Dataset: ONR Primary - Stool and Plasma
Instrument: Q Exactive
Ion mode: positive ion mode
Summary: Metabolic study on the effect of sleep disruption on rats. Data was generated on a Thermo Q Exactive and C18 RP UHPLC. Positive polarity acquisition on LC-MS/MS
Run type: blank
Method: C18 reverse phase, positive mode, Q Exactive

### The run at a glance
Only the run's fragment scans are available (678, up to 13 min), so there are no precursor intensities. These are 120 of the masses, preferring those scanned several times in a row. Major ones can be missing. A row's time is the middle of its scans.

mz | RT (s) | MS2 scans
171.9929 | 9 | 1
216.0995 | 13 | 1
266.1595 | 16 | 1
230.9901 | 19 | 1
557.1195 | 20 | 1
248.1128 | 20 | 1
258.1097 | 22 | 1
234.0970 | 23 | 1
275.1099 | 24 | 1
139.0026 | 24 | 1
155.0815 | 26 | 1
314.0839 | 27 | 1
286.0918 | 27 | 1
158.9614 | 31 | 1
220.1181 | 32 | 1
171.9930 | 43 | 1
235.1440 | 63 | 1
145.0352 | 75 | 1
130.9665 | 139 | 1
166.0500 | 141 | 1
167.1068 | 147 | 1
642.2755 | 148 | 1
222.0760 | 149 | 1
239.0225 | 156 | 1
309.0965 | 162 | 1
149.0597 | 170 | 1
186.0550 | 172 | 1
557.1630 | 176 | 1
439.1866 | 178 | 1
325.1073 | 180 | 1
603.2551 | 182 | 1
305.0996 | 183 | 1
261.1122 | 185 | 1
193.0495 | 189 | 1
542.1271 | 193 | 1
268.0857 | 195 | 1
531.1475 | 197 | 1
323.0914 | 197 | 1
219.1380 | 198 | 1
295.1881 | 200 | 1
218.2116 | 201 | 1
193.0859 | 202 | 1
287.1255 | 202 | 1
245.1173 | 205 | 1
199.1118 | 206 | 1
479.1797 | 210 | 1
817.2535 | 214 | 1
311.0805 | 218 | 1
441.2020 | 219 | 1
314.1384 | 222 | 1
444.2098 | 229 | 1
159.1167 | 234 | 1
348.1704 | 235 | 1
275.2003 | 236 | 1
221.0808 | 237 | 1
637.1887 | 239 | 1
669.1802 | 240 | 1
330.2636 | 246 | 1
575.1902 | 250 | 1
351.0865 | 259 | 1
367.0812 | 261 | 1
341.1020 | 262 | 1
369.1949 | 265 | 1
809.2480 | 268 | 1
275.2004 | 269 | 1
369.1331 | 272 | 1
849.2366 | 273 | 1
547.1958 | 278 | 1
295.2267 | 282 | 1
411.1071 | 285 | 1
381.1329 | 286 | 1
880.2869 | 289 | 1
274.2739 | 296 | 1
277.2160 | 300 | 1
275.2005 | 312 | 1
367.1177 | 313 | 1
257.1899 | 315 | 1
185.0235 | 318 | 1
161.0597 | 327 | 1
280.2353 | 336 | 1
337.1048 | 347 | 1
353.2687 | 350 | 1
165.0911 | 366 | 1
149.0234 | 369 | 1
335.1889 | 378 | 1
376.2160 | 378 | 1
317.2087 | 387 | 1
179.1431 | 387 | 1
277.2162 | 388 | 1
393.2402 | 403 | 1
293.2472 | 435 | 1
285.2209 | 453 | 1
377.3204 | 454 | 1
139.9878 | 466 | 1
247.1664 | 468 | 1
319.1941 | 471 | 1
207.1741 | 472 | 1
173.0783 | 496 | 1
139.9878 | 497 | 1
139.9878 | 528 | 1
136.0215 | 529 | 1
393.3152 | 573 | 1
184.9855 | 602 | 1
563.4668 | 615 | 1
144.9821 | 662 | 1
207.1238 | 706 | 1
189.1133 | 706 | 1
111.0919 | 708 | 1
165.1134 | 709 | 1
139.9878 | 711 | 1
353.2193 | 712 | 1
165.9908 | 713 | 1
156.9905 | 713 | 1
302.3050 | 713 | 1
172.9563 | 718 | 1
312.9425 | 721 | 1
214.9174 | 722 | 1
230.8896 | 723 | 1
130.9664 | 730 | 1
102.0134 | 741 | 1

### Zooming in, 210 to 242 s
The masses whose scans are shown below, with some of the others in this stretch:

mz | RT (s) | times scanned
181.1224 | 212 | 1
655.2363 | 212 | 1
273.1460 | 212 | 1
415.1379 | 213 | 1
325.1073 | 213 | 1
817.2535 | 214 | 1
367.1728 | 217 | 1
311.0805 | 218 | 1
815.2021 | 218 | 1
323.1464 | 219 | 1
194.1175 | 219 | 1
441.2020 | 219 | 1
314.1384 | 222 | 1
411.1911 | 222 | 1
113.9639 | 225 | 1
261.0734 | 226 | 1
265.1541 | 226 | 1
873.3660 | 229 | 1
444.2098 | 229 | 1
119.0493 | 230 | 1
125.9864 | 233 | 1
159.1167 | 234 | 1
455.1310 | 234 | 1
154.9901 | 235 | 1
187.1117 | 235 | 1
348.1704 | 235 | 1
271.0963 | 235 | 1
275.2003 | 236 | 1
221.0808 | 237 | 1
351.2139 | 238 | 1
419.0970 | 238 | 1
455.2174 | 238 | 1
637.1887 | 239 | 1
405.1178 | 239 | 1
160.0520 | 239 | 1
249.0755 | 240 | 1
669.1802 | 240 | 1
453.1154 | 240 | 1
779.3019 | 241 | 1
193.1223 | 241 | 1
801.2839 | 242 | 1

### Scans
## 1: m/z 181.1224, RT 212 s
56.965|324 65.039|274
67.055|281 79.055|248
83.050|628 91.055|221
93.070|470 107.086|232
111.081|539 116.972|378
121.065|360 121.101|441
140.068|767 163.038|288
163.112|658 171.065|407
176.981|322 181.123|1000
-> C11H17O2+; most likely C11H16O2 as [M+H]+. No structure assigned.
Possible structures for C11H16O2 [M+H]+ (probability): Dihydroactinidiolide, CC1(C)CCCC2(C)OC(=O)C=C12: 36%; 2-(3-methylbut-2-enyl)cyclohexane-1,3-dione, CC(C)=CCC1C(=O)CCCC1=O: 5%; CC(C)C1CC(=O)C2=C1CCCO2: 5%; something else: 54%
Peak assignments: 65.039 = C5H5+; 67.055 = C5H7+; 79.055 = C6H7+; 83.050 = C5H7O+; 91.055 = C7H7+; 93.070 = C7H9+; 107.086 = C8H11+; 111.081 = C7H11O+; 121.065 = C8H9O+; 121.101 = C9H13+; 163.112 = C11H15O+; 181.123 = C11H17O2+ (precursor)

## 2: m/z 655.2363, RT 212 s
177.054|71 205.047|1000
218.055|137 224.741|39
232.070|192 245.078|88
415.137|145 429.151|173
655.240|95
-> C32H40NaO13+; most likely C32H40O13 as [M+Na]+. No structure assigned.
Possible structures for C32H40O13 [M+Na]+ (probability): COc1cc(C(O)C(CO)Oc2c(OC)cc(C(O)C(CO)Oc3c(OC)cc(C=CCO)cc3OC)cc2OC)ccc1O (in silico): 8%; COc1cc(C(O)C(CO)Oc2c(OC)cc(C=CCO)cc2OC)ccc1OC(CO)C(O)c1cc(OC)c(O)c(OC)c1 (in silico): 3%; something else: 89%
Peak assignments: 177.054 = C10H9O3+; 205.047 = C9H10NaO4+; 218.055 = C10H11NaO4+•; 232.070 = C11H13NaO4+•; 245.078 = C12H14NaO4+; 415.137 = C20H24NaO8+; 429.151 = C21H26NaO8+; 655.240 = C32H40NaO13+ (precursor)

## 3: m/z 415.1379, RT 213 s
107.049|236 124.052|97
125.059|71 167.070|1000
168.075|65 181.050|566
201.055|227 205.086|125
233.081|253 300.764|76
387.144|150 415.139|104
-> The ion is C22H23O8+.
Possible structures (probability): COc1cc(C=C(C=O)C(C=O)=Cc2cc(OC)c(O)c(OC)c2)cc(OC)c1O as [M+H]+: 19%; C=C(C(=O)c1cc(OC)c(O)c(OC)c1)C(CO)C(=O)c1cc(OC)c(O)c(OC)c1 as [M+H-H2O]+: 7%; COc1cc(C2OC(=O)C3C(c4cc(OC)c(O)c(OC)c4)OCC23)cc(OC)c1O as [M+H-H2O]+ (in silico): 4%; something else: 70%
Peak assignments: 107.049 = C7H7O+; 125.059 = C7H9O2+; 167.070 = C9H11O3+; 181.050 = C9H9O4+; 201.055 = C12H9O3+; 205.086 = C12H13O3+; 233.081 = C13H13O4+; 387.144 = C21H23O7+; 415.139 = C22H23O8+ (precursor)

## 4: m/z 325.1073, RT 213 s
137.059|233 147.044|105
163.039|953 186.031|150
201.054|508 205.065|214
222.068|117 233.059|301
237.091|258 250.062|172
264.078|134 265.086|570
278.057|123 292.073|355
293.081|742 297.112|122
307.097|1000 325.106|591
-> The ion is C19H17O5+.
Peak assignments: 137.059 = C8H9O2+; 147.044 = C9H7O2+; 163.039 = C9H7O3+; 186.031 = C11H6O3+•; 201.054 = C12H9O3+; 205.065 = C15H9O+; 222.068 = C15H10O2+•; 237.091 = C16H13O2+; 250.062 = C16H10O3+•; 264.078 = C17H12O3+•; 265.086 = C17H13O3+; 292.073 = C18H12O4+•; 293.081 = C18H13O4+; 297.112 = C18H17O4+; 307.097 = C19H15O4+; 325.106 = C19H17O5+ (precursor)

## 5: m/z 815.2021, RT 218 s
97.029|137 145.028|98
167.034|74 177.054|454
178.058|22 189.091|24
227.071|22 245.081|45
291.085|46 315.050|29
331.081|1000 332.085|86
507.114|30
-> COc1cc(-c2cc(=O)c3c(O)cc(OC4OC(C(=O)O)C(O)C(O)C4OC4OC(COC(=O)C=Cc5ccc(O)cc5)C(O)C(O)C4O)cc3o2)cc(OC)c1O or a close isomer (C38H38O20, [M+H]+). Class: Flavonoids.
Peak assignments: 97.029 = C5H5O2+; 145.028 = C9H5O2+; 167.034 = C8H7O4+; 177.054 = C10H9O3+; 245.081 = C14H13O4+; 331.081 = C17H15O7+

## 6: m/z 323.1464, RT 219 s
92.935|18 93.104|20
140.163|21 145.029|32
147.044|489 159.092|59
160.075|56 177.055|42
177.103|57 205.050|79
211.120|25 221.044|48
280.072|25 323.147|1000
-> Small ions: 159.092 C10H11N2+. Formula candidates: C13H19N6O4+ 0.24.

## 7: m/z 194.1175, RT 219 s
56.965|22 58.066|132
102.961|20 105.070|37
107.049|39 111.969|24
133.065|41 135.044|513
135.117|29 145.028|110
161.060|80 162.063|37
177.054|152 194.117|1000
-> Ion formula probably C11H16NO2+.
Possible structures for C11H16NO2 [M]+ (probability): (4-carboxyphenyl)methyl-trimethylazanium, C[N+](C)(C)Cc1ccc(C(=O)O)cc1: 16%; something else: 84%
Peak assignments: 58.066 = C3H8N+; 105.070 = C8H9+; 107.049 = C7H7O+; 133.065 = C9H9O+; 135.044 = C8H7O2+; 135.117 = C10H15+; 194.117 = C11H16NO2+ (precursor)

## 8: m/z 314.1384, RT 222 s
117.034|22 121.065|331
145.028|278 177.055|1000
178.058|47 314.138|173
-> The ion is C18H20NO4+. Class: Phenols.
Peak assignments: 121.065 = C8H9O+; 145.028 = C9H5O2+; 177.055 = C10H9O3+; 314.138 = C18H20NO4+ (precursor)

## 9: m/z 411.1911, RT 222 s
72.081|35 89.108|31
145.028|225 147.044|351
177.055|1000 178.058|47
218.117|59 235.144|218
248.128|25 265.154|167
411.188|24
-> Likely COc1cc(C=CC(=O)NCCCCNC(=O)C=Cc2ccc(O)cc2)ccc1O (C23H26N2O5, [M+H]+). Class: Cinnamic acids and derivatives.
Possible structures for C23H26N2O5 [M+H]+ (probability): COc1cc(C=CC(=O)NCCCCNC(=O)C=Cc2ccc(O)cc2)ccc1O: 73%; Coumaroyl feruloylputrescine, COc1cc(C=CC(=O)N(CCCCN)C(=O)C=Cc2ccc(O)cc2)ccc1O: 4%; something else: 23%
Peak assignments: 145.028 = C9H5O2+; 147.044 = C9H7O2+ coumaroyl acylium; 177.055 = C10H9O3+ feruloyl acylium; 218.117 = C13H16NO2+ from *CCCCNC(=O)C=Cc1ccc(O)cc1; 235.144 = C13H19N2O2+ from *NCCCCNC(=O)C=Cc1ccc(O)cc1; 265.154 = C14H21N2O3+; 411.188 = C23H27N2O5+ (precursor)

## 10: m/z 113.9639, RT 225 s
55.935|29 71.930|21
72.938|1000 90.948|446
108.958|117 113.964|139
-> Reads as iron adduct ion (FeC2H4NO+).

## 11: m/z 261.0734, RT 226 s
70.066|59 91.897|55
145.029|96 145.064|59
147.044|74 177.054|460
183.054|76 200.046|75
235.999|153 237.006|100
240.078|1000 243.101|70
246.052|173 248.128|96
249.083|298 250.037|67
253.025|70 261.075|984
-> The ion is C12H14NaO5+. This ion alone may not settle the call.

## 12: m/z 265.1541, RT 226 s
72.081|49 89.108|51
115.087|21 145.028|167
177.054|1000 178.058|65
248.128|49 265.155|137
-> [M+H]+ of Feruloylputrescine (C14H20N2O3); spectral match. COc1cc(C=CC(=O)NCCCCN)ccc1O. Compound class: Phenylpropanoids and polyketides > Cinnamic acids and derivatives.
Peak assignments: 72.081 = C4H10N+ from *CCCCN; 89.108 = C4H13N2+ from *NCCCCN; 115.087 = C5H11N2O+ from *C(=O)NCCCCN; 145.028 = C9H5O2+; 177.054 = C10H9O3+ feruloyl acylium; 248.128 = C14H18NO3+; 265.155 = C14H21N2O3+ (precursor)

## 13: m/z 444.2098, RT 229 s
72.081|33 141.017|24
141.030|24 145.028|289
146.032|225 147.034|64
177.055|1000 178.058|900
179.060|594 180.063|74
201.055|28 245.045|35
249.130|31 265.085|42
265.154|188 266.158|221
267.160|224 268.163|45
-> Ion formula probably C21H31N3NaO6+. This ion alone may not settle the call.
Peak assignments: 145.028 = C9H5O2+; 146.032 = C5H5N3NaO+; 177.055 = C10H9O3+; 179.060 = C12H7N2+; 267.160 = C15H23O4+

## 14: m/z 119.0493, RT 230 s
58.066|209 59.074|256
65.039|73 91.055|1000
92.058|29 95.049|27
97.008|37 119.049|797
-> The ion is C8H7O+.
Possible structures (probability): Phenylacetic acid, O=C(O)Cc1ccccc1 as [M+H-H2O]+: 18%; Benzofuran, c1ccc2occc2c1 as [M+H]+: 7%; 2-[(E)-but-1-en-3-ynyl]furan, C#CC=Cc1ccco1 as [M+H]+: 4%; something else: 71%
Peak assignments: 65.039 = C5H5+; 91.055 = C7H7+; 119.049 = C8H7O+ (precursor)

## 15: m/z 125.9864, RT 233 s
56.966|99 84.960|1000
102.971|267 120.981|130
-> Reads as calcium adduct ion (CaC3H4NO2+).

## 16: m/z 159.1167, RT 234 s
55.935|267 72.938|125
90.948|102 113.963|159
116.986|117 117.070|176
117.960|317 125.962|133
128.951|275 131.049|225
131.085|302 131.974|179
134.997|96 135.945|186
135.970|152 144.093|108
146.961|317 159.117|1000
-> The ion is C12H15+. A better scan would help confirm this. Some main peaks are unassigned, so the spectrum may be mixed.

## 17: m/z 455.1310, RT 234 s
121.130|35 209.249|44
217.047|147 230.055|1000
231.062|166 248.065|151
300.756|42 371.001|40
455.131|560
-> C22H24NaO9+; most likely C22H24O9 as [M+Na]+. No structure assigned.
Possible structures for C22H24O9 [M+Na]+ (probability): COc1cc(C(=O)C(CO)Oc2c(OC)cc(C=CC=O)cc2OC)cc(OC)c1O (in silico): 15%; COC(=O)C=Cc1ccc(OC(CO)C(=O)c2cc(OC)c(O)c(OC)c2)c(OC)c1 (in silico): 7%; something else: 78%
Peak assignments: 217.047 = C10H10NaO4+; 230.055 = C11H11NaO4+•; 455.131 = C22H24NaO9+ (precursor)

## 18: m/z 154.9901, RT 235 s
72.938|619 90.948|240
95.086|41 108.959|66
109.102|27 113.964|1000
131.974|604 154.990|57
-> Reads as inorganic or metal-containing ion.

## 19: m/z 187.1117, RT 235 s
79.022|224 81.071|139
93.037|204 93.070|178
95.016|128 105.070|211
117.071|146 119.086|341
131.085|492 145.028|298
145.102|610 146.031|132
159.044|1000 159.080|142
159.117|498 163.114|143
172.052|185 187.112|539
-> Ion formula probably C13H15O+.
Possible structures for C13H14O [M+H]+ (probability): C=C1C=CC=CCC(C(C)=O)=CC=C1: 10%; 2-ethyl-5-phenylpenta-2,4-dienal, CCC(C=O)=CC=Cc1ccccc1: 5%; 2-methyl-5-(5-methylcyclohepta-1,3,6-trien-1-yl)furan, Cc1ccc(C2=CC=CC(C)C=C2)o1: 4%; something else: 81%
Peak assignments: 81.071 = C6H9+; 93.070 = C7H9+; 105.070 = C8H9+; 117.071 = C9H9+; 119.086 = C9H11+; 131.085 = C10H11+; 145.102 = C11H13+; 159.080 = C11H11O+; 159.117 = C12H15+; 187.112 = C13H15O+ (precursor)

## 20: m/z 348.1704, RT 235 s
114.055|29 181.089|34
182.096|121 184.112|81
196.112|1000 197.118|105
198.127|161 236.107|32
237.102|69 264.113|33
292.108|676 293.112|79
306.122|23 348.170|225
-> Tentatively CC1(C)C=CN2C(=O)C3=CCCN3C(=O)C2Cc2c1[nH]c1ccccc21 (C21H21N3O2, [M+H]+).
Possible structures for C21H21N3O2 [M+H]+ (probability): CC1(C)C=CN2C(=O)C3=CCCN3C(=O)C2Cc2c1[nH]c1ccccc21: 64%; something else: 36%
Peak assignments: 182.096 = C13H12N+; 184.112 = C13H14N+; 196.112 = C14H14N+; 198.127 = C14H16N+; 237.102 = C15H13N2O+; 292.108 = C17H14N3O2+; 348.170 = C21H22N3O2+ (precursor)

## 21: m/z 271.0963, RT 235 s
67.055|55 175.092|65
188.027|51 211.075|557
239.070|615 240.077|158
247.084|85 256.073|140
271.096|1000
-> C16H15O4+; most likely C16H14O4 as [M+H]+. No structure assigned.
Possible structures for C16H14O4 [M+H]+ (probability): COc1cc(O)c2c(ccc3cc(OC)c(O)cc32)c1 (in silico): 7%; 3,5-dimethoxy-2,7-phenanthrenediol, COc1cc2c(ccc3cc(O)cc(OC)c32)cc1O: 6%; COc1cc(O)c2c(ccc3cc(O)c(OC)cc32)c1 (in silico): 3%; something else: 84%
Peak assignments: 67.055 = C5H7+; 211.075 = C14H11O2+; 239.070 = C15H11O3+; 256.073 = C15H12O4+•; 271.096 = C16H15O4+ (precursor)

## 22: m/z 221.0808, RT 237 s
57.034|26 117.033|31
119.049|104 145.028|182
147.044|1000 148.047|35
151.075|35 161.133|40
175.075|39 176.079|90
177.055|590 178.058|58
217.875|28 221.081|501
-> The ion is C12H13O4+.
Peak assignments: 119.049 = C8H7O+; 145.028 = C9H5O2+; 147.044 = C9H7O2+; 177.055 = C10H9O3+; 221.081 = C12H13O4+ (precursor)

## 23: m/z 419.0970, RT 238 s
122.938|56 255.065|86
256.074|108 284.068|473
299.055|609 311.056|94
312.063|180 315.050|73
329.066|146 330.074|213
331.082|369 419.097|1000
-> The ion is C20H19O10+.
Peak assignments: 255.065 = C15H11O4+; 256.074 = C15H12O4+•; 284.068 = C16H12O5+•; 299.055 = C16H11O6+; 312.063 = C17H12O6+•; 315.050 = C16H11O7+; 329.066 = C17H13O7+; 330.074 = C17H14O7+•; 331.082 = C17H15O7+; 419.097 = C20H19O10+ (precursor)

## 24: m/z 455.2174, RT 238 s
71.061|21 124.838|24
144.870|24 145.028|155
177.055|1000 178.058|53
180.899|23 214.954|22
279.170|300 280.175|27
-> C25H31N2O6+; most likely C25H30N2O6 as [M+H]+. No structure assigned. Class: Cinnamic acids and derivatives.
Possible structures for C25H30N2O6 [M+H]+ (probability): COc1cc(C=CC(=O)NCCCCCNC(=O)C=Cc2ccc(O)c(OC)c2)ccc1O (in silico): 21%; something else: 79%
Peak assignments: 145.028 = C9H5O2+; 177.055 = C10H9O3+; 279.170 = C15H23N2O3+

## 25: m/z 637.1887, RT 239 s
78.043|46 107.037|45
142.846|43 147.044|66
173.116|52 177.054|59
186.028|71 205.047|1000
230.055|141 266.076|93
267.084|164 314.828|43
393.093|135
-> C31H34NaO13+; most likely C31H34O13 as [M+Na]+. No structure assigned.
Peak assignments: 147.044 = C9H7O2+; 177.054 = C10H9O3+; 205.047 = C9H10NaO4+; 230.055 = C11H11NaO4+•; 267.084 = C11H16NaO6+

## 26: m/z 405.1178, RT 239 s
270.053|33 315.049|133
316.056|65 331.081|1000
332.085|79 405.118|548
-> C20H21O9+; most likely C20H20O9 as [M+H]+. No structure assigned.

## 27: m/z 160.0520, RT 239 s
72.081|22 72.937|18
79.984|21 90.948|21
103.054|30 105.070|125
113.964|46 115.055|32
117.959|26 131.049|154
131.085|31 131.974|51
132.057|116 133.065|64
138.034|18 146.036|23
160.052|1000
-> Precursor loses CO to 132.057. Small ions: 103.054 C8H7+.

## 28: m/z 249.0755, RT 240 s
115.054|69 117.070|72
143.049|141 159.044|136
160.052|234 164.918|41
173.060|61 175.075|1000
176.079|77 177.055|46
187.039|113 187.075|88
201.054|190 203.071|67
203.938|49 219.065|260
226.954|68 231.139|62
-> The ion is C13H13O5+.
Peak assignments: 115.054 = C9H7+; 117.070 = C9H9+; 143.049 = C10H7O+; 159.044 = C10H7O2+; 160.052 = C10H8O2+•; 173.060 = C11H9O2+; 175.075 = C11H11O2+; 177.055 = C10H9O3+; 187.039 = C11H7O3+; 187.075 = C12H11O2+; 203.071 = C12H11O3+; 219.065 = C12H11O4+

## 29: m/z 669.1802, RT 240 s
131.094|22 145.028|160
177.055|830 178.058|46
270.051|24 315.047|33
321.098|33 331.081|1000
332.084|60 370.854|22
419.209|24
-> The ion is C33H33O15+. Class: Flavonoids.
Peak assignments: 145.028 = C9H5O2+; 177.055 = C10H9O3+; 331.081 = C17H15O7+

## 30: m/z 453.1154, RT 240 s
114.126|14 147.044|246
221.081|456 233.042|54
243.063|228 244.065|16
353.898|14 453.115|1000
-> C22H22NaO9+; most likely C22H22O9 as [M+Na]+. No structure assigned.
Peak assignments: 147.044 = C9H7O2+; 221.081 = C12H13O4+; 233.042 = C10H10NaO5+; 243.063 = C12H12NaO4+; 453.115 = C22H22NaO9+ (precursor)

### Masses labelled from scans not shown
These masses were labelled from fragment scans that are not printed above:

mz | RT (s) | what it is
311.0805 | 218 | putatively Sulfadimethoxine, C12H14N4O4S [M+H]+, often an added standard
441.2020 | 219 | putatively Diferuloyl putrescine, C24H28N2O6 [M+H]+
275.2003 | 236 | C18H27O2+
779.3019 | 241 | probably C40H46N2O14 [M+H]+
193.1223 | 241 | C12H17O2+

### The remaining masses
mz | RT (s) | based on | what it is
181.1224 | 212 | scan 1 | probably C11H16O2 [M+H]+
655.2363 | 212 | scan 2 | probably C32H40O13 [M+Na]+
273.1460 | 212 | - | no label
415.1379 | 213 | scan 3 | C22H23O8+
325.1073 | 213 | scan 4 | C19H17O5+
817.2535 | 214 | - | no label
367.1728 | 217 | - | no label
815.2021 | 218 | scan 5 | COc1cc(-c2cc(=O)c3c(O)cc(OC4OC(C(=O)O)C(O)C(O)C4OC4OC(COC(=O)C=Cc5ccc(O)cc5)C(O)C(O)C4O)cc3o2)cc(OC)c1O or an isomer, C38H38O20 [M+H]+
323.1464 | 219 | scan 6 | no label
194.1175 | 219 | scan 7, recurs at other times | tentatively C11H16NO2+ (perhaps background, or a peak's tail)
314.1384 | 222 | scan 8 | C18H20NO4+
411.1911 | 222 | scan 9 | likely COc1cc(C=CC(=O)NCCCCNC(=O)C=Cc2ccc(O)cc2)ccc1O, C23H26N2O5 [M+H]+
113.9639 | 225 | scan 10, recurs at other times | probably an iron adduct ion (perhaps background, or a peak's tail)
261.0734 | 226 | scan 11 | probably C12H14NaO5+
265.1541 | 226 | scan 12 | putatively Feruloylputrescine, C14H20N2O3 [M+H]+
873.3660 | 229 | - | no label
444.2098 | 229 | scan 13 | tentatively C21H31N3NaO6+
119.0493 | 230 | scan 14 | C8H7O+
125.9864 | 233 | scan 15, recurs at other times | probably a calcium adduct ion (perhaps background, or a peak's tail)
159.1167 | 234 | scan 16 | probably C12H15+ (the spectrum may be mixed)
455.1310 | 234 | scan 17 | probably C22H24O9 [M+Na]+
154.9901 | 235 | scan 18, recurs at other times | probably an inorganic or metal-containing ion (perhaps background, or a peak's tail)
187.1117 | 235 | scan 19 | tentatively C13H15O+
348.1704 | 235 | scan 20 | tentatively CC1(C)C=CN2C(=O)C3=CCCN3C(=O)C2Cc2c1[nH]c1ccccc21, C21H21N3O2 [M+H]+
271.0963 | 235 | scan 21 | probably C16H14O4 [M+H]+
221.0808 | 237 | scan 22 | C12H13O4+
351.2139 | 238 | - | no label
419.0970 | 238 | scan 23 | C20H19O10+
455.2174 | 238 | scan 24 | probably C25H30N2O6 [M+H]+
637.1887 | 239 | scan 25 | probably C31H34O13 [M+Na]+
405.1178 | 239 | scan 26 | probably C20H20O9 [M+H]+
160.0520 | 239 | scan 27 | no label
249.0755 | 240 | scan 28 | C13H13O5+
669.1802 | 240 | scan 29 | C33H33O15+
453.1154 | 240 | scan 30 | probably C22H22O9 [M+Na]+
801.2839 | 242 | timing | probably [M+Na]+ of the molecule that gives 779.3019 (C40H46N2O14)

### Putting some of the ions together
- At 241 s, 2 masses probably come from one molecule, C40H46N2O14: 779.3019 [M+H]+ and 801.2839 [M+Na]+.